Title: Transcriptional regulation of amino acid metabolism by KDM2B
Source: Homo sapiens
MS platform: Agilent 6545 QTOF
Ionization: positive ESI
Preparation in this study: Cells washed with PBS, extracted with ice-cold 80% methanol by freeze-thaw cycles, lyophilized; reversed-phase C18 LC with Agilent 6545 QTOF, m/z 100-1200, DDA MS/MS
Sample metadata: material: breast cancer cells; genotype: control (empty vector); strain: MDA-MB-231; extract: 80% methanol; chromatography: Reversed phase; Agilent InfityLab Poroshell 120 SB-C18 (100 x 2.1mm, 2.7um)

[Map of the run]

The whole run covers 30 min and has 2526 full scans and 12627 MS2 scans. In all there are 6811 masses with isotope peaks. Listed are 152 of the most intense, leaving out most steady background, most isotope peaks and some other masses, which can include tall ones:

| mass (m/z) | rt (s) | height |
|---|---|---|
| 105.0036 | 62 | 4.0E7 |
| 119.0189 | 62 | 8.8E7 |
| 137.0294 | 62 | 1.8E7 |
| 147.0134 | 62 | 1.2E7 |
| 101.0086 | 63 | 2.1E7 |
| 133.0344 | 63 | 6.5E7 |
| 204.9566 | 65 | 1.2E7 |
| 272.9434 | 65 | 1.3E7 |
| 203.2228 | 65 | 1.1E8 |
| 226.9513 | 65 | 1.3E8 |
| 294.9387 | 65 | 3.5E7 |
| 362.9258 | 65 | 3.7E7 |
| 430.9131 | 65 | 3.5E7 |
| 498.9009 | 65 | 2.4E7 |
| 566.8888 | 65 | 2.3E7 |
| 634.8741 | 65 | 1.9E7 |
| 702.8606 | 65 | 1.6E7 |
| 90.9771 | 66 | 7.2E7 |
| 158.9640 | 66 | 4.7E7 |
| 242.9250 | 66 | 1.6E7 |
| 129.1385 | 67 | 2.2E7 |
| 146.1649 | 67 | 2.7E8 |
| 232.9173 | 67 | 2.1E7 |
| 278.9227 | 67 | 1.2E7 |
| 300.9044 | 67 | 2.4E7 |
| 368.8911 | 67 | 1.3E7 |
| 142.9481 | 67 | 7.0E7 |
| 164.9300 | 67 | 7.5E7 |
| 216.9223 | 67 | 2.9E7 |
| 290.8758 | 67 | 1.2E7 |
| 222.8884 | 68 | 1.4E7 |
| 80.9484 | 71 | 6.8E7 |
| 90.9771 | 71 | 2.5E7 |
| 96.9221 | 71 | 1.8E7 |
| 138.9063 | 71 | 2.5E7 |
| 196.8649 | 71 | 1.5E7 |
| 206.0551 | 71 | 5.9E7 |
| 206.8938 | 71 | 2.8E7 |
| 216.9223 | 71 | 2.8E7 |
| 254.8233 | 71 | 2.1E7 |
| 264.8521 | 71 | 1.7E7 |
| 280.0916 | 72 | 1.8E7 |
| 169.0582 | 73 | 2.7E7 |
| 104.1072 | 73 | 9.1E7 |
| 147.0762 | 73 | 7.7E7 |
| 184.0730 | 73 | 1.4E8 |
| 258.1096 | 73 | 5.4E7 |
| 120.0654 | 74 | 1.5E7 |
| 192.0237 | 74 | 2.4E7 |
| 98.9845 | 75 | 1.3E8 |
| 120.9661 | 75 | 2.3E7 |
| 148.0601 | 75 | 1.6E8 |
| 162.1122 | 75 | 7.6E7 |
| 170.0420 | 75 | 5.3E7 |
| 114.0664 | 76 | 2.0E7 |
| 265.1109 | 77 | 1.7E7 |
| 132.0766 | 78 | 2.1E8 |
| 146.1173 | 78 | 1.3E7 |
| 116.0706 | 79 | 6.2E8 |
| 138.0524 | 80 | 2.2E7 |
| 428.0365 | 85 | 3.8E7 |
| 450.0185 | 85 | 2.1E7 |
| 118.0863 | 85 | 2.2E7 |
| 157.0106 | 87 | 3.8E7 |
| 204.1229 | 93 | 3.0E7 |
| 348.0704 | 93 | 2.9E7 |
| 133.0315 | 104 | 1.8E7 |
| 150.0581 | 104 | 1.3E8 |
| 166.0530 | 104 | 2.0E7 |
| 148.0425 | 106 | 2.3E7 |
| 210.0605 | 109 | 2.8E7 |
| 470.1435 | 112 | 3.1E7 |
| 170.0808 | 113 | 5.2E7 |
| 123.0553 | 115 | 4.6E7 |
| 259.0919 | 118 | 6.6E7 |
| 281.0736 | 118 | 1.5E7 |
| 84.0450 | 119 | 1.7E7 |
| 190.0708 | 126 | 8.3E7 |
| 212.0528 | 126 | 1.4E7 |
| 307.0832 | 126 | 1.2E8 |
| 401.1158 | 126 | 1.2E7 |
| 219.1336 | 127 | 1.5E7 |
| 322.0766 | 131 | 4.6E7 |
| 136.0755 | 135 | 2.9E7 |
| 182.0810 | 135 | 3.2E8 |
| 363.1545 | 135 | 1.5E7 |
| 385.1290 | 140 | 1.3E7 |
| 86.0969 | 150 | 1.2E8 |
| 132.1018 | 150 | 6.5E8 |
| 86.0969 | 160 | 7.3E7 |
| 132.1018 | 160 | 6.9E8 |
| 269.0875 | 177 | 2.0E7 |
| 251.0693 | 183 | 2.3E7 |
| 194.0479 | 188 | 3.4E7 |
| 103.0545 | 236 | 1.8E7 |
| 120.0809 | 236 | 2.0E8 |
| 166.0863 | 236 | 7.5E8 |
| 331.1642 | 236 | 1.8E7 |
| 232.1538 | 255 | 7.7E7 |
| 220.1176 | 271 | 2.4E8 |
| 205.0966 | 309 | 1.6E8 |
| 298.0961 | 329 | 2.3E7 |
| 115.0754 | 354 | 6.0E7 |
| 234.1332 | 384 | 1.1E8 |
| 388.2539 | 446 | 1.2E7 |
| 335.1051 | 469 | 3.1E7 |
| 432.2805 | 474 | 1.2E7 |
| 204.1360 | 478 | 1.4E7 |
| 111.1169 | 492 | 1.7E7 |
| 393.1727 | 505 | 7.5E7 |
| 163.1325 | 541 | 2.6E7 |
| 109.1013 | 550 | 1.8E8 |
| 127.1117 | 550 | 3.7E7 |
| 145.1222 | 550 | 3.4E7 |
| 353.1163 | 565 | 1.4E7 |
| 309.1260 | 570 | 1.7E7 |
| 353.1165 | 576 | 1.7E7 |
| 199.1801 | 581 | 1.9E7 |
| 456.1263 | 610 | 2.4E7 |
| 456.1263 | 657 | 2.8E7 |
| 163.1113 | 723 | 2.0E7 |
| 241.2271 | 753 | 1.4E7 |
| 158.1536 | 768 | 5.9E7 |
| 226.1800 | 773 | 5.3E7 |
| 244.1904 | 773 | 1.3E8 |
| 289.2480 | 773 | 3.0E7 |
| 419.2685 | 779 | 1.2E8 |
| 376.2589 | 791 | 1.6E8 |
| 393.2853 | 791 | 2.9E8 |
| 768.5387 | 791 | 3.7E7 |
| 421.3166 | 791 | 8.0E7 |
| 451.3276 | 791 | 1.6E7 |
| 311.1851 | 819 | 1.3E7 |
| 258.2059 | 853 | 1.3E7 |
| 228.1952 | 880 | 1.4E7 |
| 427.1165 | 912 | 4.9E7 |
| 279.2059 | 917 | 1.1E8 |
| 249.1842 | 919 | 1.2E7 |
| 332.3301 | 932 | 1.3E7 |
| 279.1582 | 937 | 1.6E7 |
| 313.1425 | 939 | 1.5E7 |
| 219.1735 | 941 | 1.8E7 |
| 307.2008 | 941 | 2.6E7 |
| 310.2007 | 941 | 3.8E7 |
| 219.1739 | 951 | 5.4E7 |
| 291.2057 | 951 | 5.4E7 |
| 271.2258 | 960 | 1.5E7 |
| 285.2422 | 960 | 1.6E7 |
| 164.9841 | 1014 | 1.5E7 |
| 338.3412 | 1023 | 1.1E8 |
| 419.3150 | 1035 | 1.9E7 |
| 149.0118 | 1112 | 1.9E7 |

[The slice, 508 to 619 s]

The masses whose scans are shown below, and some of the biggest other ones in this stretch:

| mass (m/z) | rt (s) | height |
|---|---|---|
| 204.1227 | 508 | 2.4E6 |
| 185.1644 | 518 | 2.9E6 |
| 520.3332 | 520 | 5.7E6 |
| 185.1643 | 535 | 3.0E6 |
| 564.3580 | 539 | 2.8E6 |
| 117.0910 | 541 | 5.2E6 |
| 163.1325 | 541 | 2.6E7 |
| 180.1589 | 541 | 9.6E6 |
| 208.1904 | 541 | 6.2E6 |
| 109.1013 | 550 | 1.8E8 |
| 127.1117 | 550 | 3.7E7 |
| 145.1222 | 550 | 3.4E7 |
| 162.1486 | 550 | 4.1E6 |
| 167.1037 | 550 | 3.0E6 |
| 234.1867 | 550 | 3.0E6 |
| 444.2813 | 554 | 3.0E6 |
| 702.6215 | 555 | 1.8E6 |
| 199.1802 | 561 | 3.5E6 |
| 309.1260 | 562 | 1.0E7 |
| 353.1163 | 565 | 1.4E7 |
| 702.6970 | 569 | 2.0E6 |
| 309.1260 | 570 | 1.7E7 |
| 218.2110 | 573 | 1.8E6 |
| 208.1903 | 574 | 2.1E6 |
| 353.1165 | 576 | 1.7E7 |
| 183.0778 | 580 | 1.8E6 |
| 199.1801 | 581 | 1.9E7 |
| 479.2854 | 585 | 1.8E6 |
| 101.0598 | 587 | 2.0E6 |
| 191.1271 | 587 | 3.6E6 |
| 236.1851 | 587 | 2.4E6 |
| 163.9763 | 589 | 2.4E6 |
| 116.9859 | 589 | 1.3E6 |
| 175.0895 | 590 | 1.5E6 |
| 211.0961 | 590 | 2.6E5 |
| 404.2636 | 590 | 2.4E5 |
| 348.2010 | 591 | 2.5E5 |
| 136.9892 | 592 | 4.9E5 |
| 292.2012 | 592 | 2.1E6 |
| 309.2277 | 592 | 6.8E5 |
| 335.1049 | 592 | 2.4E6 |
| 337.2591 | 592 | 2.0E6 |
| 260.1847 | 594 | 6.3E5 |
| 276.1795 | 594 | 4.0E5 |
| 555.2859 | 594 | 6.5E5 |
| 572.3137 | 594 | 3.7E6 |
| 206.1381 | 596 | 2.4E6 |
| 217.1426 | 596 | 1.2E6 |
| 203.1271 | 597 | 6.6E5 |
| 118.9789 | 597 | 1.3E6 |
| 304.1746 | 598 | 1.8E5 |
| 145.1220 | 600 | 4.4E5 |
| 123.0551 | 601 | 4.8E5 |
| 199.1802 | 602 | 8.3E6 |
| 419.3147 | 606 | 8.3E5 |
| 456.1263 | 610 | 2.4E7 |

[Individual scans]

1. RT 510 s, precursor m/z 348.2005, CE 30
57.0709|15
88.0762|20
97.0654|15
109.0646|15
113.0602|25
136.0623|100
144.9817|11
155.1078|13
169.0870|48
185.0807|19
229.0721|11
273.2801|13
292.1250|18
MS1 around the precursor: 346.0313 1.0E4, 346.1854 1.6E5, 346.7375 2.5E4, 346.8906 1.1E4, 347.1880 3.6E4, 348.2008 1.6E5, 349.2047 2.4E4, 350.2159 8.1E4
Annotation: Tentative composition C16H30NO7+. This spectrum alone may not be enough to confirm it.
Annotated peaks: 57.0709 = C4H9+; 97.0654 = C6H9O+; 109.0646 = C7H9O+; 113.0602 = C6H9O2+; 155.1078 = C9H15O2+; 169.0870 = C9H13O3+; 185.0807 = C9H13O4+

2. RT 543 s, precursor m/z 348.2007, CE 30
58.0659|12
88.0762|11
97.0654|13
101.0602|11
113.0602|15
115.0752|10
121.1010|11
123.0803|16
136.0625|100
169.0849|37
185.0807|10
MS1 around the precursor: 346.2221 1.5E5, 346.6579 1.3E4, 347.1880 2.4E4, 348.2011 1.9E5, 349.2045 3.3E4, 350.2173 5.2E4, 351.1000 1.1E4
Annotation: Tentative composition C16H30NO7+. This spectrum alone may not be enough to confirm it.

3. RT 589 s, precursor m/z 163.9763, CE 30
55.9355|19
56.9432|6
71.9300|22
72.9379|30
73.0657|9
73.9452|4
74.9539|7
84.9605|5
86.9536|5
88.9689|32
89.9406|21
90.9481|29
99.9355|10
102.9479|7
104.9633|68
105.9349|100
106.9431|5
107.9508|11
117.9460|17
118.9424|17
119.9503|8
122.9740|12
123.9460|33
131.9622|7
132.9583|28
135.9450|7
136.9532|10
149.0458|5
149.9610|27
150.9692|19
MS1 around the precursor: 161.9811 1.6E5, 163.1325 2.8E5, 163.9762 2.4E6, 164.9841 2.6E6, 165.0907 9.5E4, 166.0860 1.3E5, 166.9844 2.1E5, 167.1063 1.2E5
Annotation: Likely inorganic or metal-containing ion.

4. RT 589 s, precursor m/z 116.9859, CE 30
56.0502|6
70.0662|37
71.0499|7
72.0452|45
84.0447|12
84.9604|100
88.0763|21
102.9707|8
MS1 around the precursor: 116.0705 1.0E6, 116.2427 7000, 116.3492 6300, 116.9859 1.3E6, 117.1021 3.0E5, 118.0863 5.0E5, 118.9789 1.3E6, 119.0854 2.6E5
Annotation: Precursor loses CH4O to 84.9604. Formula: undetermined. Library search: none.

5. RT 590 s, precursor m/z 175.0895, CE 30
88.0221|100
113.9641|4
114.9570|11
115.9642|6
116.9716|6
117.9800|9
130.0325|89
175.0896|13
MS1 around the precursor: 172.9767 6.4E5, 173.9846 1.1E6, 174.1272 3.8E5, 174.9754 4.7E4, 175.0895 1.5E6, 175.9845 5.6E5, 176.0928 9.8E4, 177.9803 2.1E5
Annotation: C7H15N2OS+; most likely C7H14N2OS as [M+H]+. No structure assigned.
Chance of each structure for C7H14N2OS [M+H]+: N,N-dimethylmorpholine-4-carbothioamide, CN(C)C(=S)N1CCOCC1 0.37; none of these 0.63
Annotated peaks: 88.0221 = C3H6NS+ (loss of C4H9NO); 130.0325 = C5H8NOS+ (loss of C2H7N); 175.0896 = C7H15N2OS+ (precursor)

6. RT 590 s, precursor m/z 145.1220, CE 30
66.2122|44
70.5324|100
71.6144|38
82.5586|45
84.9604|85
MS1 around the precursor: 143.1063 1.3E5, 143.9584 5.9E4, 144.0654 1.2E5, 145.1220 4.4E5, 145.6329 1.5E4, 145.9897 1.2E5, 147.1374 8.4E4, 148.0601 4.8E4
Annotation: Ion formula C8H17O2+; adduct and structure open. This scan alone may not settle the call. Some main peaks are unassigned, so the spectrum may be mixed.

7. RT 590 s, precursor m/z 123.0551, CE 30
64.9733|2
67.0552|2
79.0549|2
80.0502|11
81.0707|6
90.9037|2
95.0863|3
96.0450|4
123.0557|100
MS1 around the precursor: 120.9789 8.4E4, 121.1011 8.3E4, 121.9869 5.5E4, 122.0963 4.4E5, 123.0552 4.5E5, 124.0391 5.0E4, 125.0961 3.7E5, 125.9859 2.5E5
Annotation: [M+H]+ of C6H6N2O, probably Nicotinamide, NC(=O)c1cccnc1. Likely class: Pyridines and derivatives.
Chance of each structure for C6H6N2O [M+H]+: Nicotinamide, NC(=O)c1cccnc1 0.88; Isonicotinamide, NC(=O)c1ccncc1 0.06; none of these 0.06
Annotated peaks: 67.0552 = C5H7+ (loss of CN2O); 80.0502 = C5H6N+ (loss of HNCO); 96.0450 = C5H6NO+ (loss of HCN); 123.0557 = C6H7N2O+ (precursor)

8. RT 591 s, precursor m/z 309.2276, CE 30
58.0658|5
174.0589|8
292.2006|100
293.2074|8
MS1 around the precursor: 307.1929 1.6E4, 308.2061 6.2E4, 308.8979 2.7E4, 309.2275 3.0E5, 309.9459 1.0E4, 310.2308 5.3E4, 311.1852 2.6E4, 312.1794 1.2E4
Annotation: Ion formula C16H29N4O2+; adduct and structure open. This ion alone may not settle the call.

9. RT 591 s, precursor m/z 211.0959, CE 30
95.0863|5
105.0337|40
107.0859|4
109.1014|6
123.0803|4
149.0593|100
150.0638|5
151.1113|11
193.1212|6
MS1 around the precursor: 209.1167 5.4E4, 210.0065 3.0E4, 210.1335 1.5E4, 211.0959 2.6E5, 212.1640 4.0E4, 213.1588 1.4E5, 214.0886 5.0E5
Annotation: [M+H]+ of C11H14O4; best candidate, uncertain: 2-(2-Hydroxyethoxy)ethyl benzoate, O=C(OCCOCCO)c1ccccc1. Likely class: Benzene and substituted derivatives.
Chance of each structure for C11H14O4 [M+H]+: 2-(2-Hydroxyethoxy)ethyl benzoate, O=C(OCCOCCO)c1ccccc1 0.53; none of these 0.47
Annotated peaks: 95.0863 = C7H11+; 105.0337 = C7H5O+; 107.0859 = C8H11+; 109.1014 = C8H13+; 123.0803 = C8H11O+ (loss of C3H4O3); 149.0593 = C9H9O2+ (loss of C2H6O2)

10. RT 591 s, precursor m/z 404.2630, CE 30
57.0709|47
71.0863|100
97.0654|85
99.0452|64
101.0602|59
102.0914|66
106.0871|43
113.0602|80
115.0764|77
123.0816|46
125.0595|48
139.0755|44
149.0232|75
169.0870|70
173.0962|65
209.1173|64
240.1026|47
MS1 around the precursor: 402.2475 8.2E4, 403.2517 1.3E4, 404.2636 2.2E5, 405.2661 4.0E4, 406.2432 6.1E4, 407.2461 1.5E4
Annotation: Tentative composition C20H38NO7+.
Annotated peaks: 57.0709 = C4H9+; 71.0863 = C5H11+; 97.0654 = C6H9O+; 99.0452 = C5H7O2+; 101.0602 = C5H9O2+; 113.0602 = C6H9O2+; 115.0764 = C6H11O2+; 123.0816 = C8H11O+; 125.0595 = C7H9O2+; 139.0755 = C8H11O2+; 149.0232 = C8H5O3+; 169.0870 = C9H13O3+; 173.0962 = C12H13O+; 209.1173 = C12H17O3+

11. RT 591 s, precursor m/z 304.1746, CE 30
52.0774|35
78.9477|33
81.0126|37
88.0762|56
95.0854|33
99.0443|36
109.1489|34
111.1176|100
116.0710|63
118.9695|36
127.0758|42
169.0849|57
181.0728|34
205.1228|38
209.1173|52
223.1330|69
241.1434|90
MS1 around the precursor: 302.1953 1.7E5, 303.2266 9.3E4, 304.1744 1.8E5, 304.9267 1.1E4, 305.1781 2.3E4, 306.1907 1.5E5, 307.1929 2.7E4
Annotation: Tentative composition C14H26NO6+.
Annotated peaks: 88.0762 = C4H10NO+; 95.0854 = C7H11+; 99.0443 = C5H7O2+; 111.1176 = C8H15+; 116.0710 = C5H10NO2+; 127.0758 = C7H11O2+; 205.1228 = C13H17O2+; 209.1173 = C12H17O3+; 223.1330 = C13H19O3+; 241.1434 = C13H21O4+ (loss of CH5NO2)

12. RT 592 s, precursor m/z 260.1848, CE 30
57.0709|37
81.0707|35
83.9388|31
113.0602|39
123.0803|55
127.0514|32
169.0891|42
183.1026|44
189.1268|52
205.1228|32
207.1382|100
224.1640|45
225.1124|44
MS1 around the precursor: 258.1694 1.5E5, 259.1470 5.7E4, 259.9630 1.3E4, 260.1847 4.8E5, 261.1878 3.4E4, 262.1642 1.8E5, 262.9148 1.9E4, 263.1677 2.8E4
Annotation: Tentative composition C13H26NO4+.
Annotated peaks: 57.0709 = C4H9+; 81.0707 = C6H9+; 113.0602 = C6H9O2+; 123.0803 = C8H11O+; 183.1026 = C10H15O3+; 207.1382 = C13H19O2+ (loss of 2 H2O + NH3)

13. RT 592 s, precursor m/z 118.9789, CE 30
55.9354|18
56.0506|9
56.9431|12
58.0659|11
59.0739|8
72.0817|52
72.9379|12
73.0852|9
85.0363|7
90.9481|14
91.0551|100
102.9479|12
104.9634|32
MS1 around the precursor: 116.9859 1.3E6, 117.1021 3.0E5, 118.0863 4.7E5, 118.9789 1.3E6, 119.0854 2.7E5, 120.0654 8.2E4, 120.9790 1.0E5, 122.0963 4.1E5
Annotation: Likely inorganic or metal-containing ion. This scan alone may not settle the call.

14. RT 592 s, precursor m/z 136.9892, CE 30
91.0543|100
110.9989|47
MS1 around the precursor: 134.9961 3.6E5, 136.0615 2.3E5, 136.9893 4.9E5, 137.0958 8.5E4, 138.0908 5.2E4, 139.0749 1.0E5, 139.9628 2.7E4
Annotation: Likely iron adduct ion: FeC2H9O3+. This scan alone may not settle the call.

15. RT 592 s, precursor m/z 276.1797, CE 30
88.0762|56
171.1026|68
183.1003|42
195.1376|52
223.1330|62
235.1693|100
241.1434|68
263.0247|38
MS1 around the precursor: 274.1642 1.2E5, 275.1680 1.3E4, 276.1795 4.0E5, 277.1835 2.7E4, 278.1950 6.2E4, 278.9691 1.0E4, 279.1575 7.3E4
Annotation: Tentative composition C13H26NO5+.
Annotated peaks: 88.0762 = C4H10NO+; 171.1026 = C9H15O3+; 223.1330 = C13H19O3+ (loss of 2 H2O + NH3); 241.1434 = C13H21O4+ (loss of H2O + NH3)

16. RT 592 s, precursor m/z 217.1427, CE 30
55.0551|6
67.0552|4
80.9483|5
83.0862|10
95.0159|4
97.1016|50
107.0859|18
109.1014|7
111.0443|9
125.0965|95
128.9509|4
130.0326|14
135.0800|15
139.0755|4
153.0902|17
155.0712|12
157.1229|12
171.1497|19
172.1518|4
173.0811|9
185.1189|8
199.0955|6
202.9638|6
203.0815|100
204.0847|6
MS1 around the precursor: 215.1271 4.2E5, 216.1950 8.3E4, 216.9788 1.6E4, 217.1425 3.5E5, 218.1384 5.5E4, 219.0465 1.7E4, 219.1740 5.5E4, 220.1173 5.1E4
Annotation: C11H21O4+; most likely C11H20O4 as [M+H]+. No structure assigned.
Chance of each structure for C11H20O4 [M+H]+: Dimethyl azelate, COC(=O)CCCCCCCC(=O)OC 0.21; none of these 0.79
Annotated peaks: 55.0551 = C4H7+; 67.0552 = C5H7+; 83.0862 = C6H11+; 97.1016 = C7H13+; 107.0859 = C8H11+; 109.1014 = C8H13+; 111.0443 = C6H7O2+; 125.0965 = C8H13O+ (loss of C3H8O3); 135.0800 = C9H11O+; 139.0755 = C8H11O2+; 155.0712 = C8H11O3+; 157.1229 = C9H17O2+ (loss of C2H4O2); 173.0811 = C8H13O4+ (loss of C3H8)

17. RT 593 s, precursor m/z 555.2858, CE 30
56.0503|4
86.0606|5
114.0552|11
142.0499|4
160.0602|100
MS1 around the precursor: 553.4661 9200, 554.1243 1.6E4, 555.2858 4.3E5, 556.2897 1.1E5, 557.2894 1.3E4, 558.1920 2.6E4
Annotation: [M+H]+ of C22H42N4O12; best candidate, uncertain: [N-]=[N+]=NCCOCCOCCOCCOCCOCCOCCOCCOCCNC(=O)COCC(=O)O. Likely class: Carboxylic acids and derivatives.
Chance of each structure for C22H42N4O12 [M+H]+: [N-]=[N+]=NCCOCCOCCOCCOCCOCCOCCOCCOCCNC(=O)COCC(=O)O 0.64; none of these 0.36
Annotated peaks: 56.0503 = C3H6N+; 86.0606 = C4H8NO+; 114.0552 = C5H8NO2+; 142.0499 = C6H8NO3+; 160.0602 = C6H10NO4+

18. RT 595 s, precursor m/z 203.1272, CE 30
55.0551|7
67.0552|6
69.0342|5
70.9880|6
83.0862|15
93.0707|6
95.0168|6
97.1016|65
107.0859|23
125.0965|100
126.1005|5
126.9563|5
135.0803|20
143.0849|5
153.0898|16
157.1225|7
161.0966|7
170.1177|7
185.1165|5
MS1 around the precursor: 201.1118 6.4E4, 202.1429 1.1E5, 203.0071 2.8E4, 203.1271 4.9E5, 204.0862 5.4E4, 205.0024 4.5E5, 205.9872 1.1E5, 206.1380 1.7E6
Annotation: [M+H]+ of C10H18O4; a weak lead is COC(=O)CCCCCCCC(=O)O or something close to it.
Chance of each structure for C10H18O4 [M+H]+: COC(=O)CCCCCCCC(=O)O 0.38; Sebacic acid, O=C(O)CCCCCCCCC(=O)O 0.09; none of these 0.53
Annotated peaks: 55.0551 = C4H7+; 67.0552 = C5H7+; 69.0342 = C4H5O+; 83.0862 = C6H11+; 93.0707 = C7H9+; 97.1016 = C7H13+; 107.0859 = C8H11+; 125.0965 = C8H13O+ (loss of C2H6O3); 135.0803 = C9H11O+; 157.1225 = C9H17O2+ (loss of CH2O2)

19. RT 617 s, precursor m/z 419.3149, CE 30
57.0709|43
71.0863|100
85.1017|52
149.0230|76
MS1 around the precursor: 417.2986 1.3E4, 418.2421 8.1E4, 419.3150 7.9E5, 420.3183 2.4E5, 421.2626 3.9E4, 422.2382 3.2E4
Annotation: Low-mass fragments fit 85.1017 C6H13+, 71.0863 C5H11+. Formula: undetermined. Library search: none.

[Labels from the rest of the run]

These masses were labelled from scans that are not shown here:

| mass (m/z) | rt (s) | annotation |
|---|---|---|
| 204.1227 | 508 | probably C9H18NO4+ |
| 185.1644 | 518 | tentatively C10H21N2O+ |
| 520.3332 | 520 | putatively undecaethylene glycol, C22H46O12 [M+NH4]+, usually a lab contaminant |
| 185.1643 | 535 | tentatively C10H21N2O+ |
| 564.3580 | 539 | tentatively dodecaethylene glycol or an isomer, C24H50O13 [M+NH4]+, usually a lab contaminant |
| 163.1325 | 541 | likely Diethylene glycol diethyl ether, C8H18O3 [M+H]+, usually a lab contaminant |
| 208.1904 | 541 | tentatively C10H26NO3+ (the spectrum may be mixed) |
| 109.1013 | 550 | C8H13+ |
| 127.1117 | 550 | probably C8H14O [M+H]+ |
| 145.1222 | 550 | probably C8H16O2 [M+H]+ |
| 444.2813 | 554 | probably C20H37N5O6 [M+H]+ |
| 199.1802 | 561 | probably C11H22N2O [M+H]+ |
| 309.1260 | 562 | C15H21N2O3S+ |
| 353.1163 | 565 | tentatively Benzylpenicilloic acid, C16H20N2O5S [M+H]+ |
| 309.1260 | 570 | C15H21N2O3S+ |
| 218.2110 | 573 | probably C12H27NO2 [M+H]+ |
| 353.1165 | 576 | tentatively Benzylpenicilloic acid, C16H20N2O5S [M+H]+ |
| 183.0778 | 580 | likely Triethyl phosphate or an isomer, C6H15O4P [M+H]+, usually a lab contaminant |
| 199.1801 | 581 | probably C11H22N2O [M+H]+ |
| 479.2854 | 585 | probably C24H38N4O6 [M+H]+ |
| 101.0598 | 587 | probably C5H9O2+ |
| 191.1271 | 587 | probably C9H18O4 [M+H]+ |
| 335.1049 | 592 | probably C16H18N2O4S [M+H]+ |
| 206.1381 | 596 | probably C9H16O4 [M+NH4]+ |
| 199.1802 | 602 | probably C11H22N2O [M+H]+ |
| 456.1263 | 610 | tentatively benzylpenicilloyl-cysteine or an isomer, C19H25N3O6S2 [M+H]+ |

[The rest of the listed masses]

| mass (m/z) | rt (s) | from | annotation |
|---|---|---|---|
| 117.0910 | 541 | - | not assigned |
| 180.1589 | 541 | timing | probably [M+NH4]+ of the molecule that gives 163.1325 (likely Diethylene glycol diethyl ether), usually a lab contaminant |
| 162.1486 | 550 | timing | probably [M+NH4]+ of the molecule that gives 145.1222 (C8H16O2) |
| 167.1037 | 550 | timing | probably [M+Na]+ of the molecule that gives 145.1222 (C8H16O2) |
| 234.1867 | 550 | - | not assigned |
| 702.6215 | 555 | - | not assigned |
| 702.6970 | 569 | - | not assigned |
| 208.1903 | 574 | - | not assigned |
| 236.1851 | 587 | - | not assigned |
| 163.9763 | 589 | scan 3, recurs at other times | probably an inorganic or metal-containing ion (perhaps background, or a peak's tail) |
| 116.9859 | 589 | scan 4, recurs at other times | not assigned (perhaps background, or a peak's tail) |
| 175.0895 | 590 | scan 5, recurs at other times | probably C7H14N2OS [M+H]+ (perhaps background, or a peak's tail) |
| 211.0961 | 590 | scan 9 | tentatively 2-(2-Hydroxyethoxy)ethyl benzoate, C11H14O4 [M+H]+, usually a lab contaminant |
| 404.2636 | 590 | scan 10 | tentatively C20H38NO7+ |
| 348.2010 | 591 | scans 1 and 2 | tentatively C16H30NO7+ |
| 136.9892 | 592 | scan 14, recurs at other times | probably an iron adduct ion (perhaps background, or a peak's tail) |
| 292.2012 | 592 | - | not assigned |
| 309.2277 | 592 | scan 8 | probably C16H29N4O2+ |
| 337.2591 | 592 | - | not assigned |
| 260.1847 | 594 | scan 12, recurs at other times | tentatively C13H26NO4+ (perhaps background, or a peak's tail) |
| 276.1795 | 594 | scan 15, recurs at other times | tentatively C13H26NO5+ (perhaps background, or a peak's tail) |
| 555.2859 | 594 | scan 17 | tentatively [N-]=[N+]=NCCOCCOCCOCCOCCOCCOCCOCCOCCNC(=O)COCC(=O)O, C22H42N4O12 [M+H]+, usually a lab contaminant |
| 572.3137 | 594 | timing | probably [M+NH4]+ of the molecule that gives 555.2859 (C22H42N4O12), usually a lab contaminant |
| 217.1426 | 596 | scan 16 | probably C11H20O4 [M+H]+ |
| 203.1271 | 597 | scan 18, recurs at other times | tentatively COC(=O)CCCCCCCC(=O)O or an isomer, C10H18O4 [M+H]+ (perhaps background, or a peak's tail) |
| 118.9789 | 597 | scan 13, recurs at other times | probably an inorganic or metal-containing ion (perhaps background, or a peak's tail) |
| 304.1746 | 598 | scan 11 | tentatively C14H26NO6+ |
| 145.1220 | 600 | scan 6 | probably C8H17O2+ (the spectrum may be mixed) |
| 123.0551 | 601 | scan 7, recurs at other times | likely Nicotinamide, C6H6N2O [M+H]+ (perhaps background, or a peak's tail) |
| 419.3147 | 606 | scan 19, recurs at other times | not assigned (perhaps background, or a peak's tail) |

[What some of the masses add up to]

- At 541 s, 2 masses probably come from one molecule, likely Diethylene glycol diethyl ether (C8H18O3), usually a lab contaminant: 163.1325 [M+H]+ and 180.1589 [M+NH4]+.
- At 550 s, 3 masses probably come from one molecule, C8H16O2: 145.1222 [M+H]+, 167.1037 [M+Na]+ and 162.1486 [M+NH4]+.
- At 594 s, 2 masses probably come from one molecule, tentatively [N-]=[N+]=NCCOCCOCCOCCOCCOCCOCCOCCOCCNC(=O)COCC(=O)O (C22H42N4O12), usually a lab contaminant: 555.2859 [M+H]+ and 572.3137 [M+NH4]+.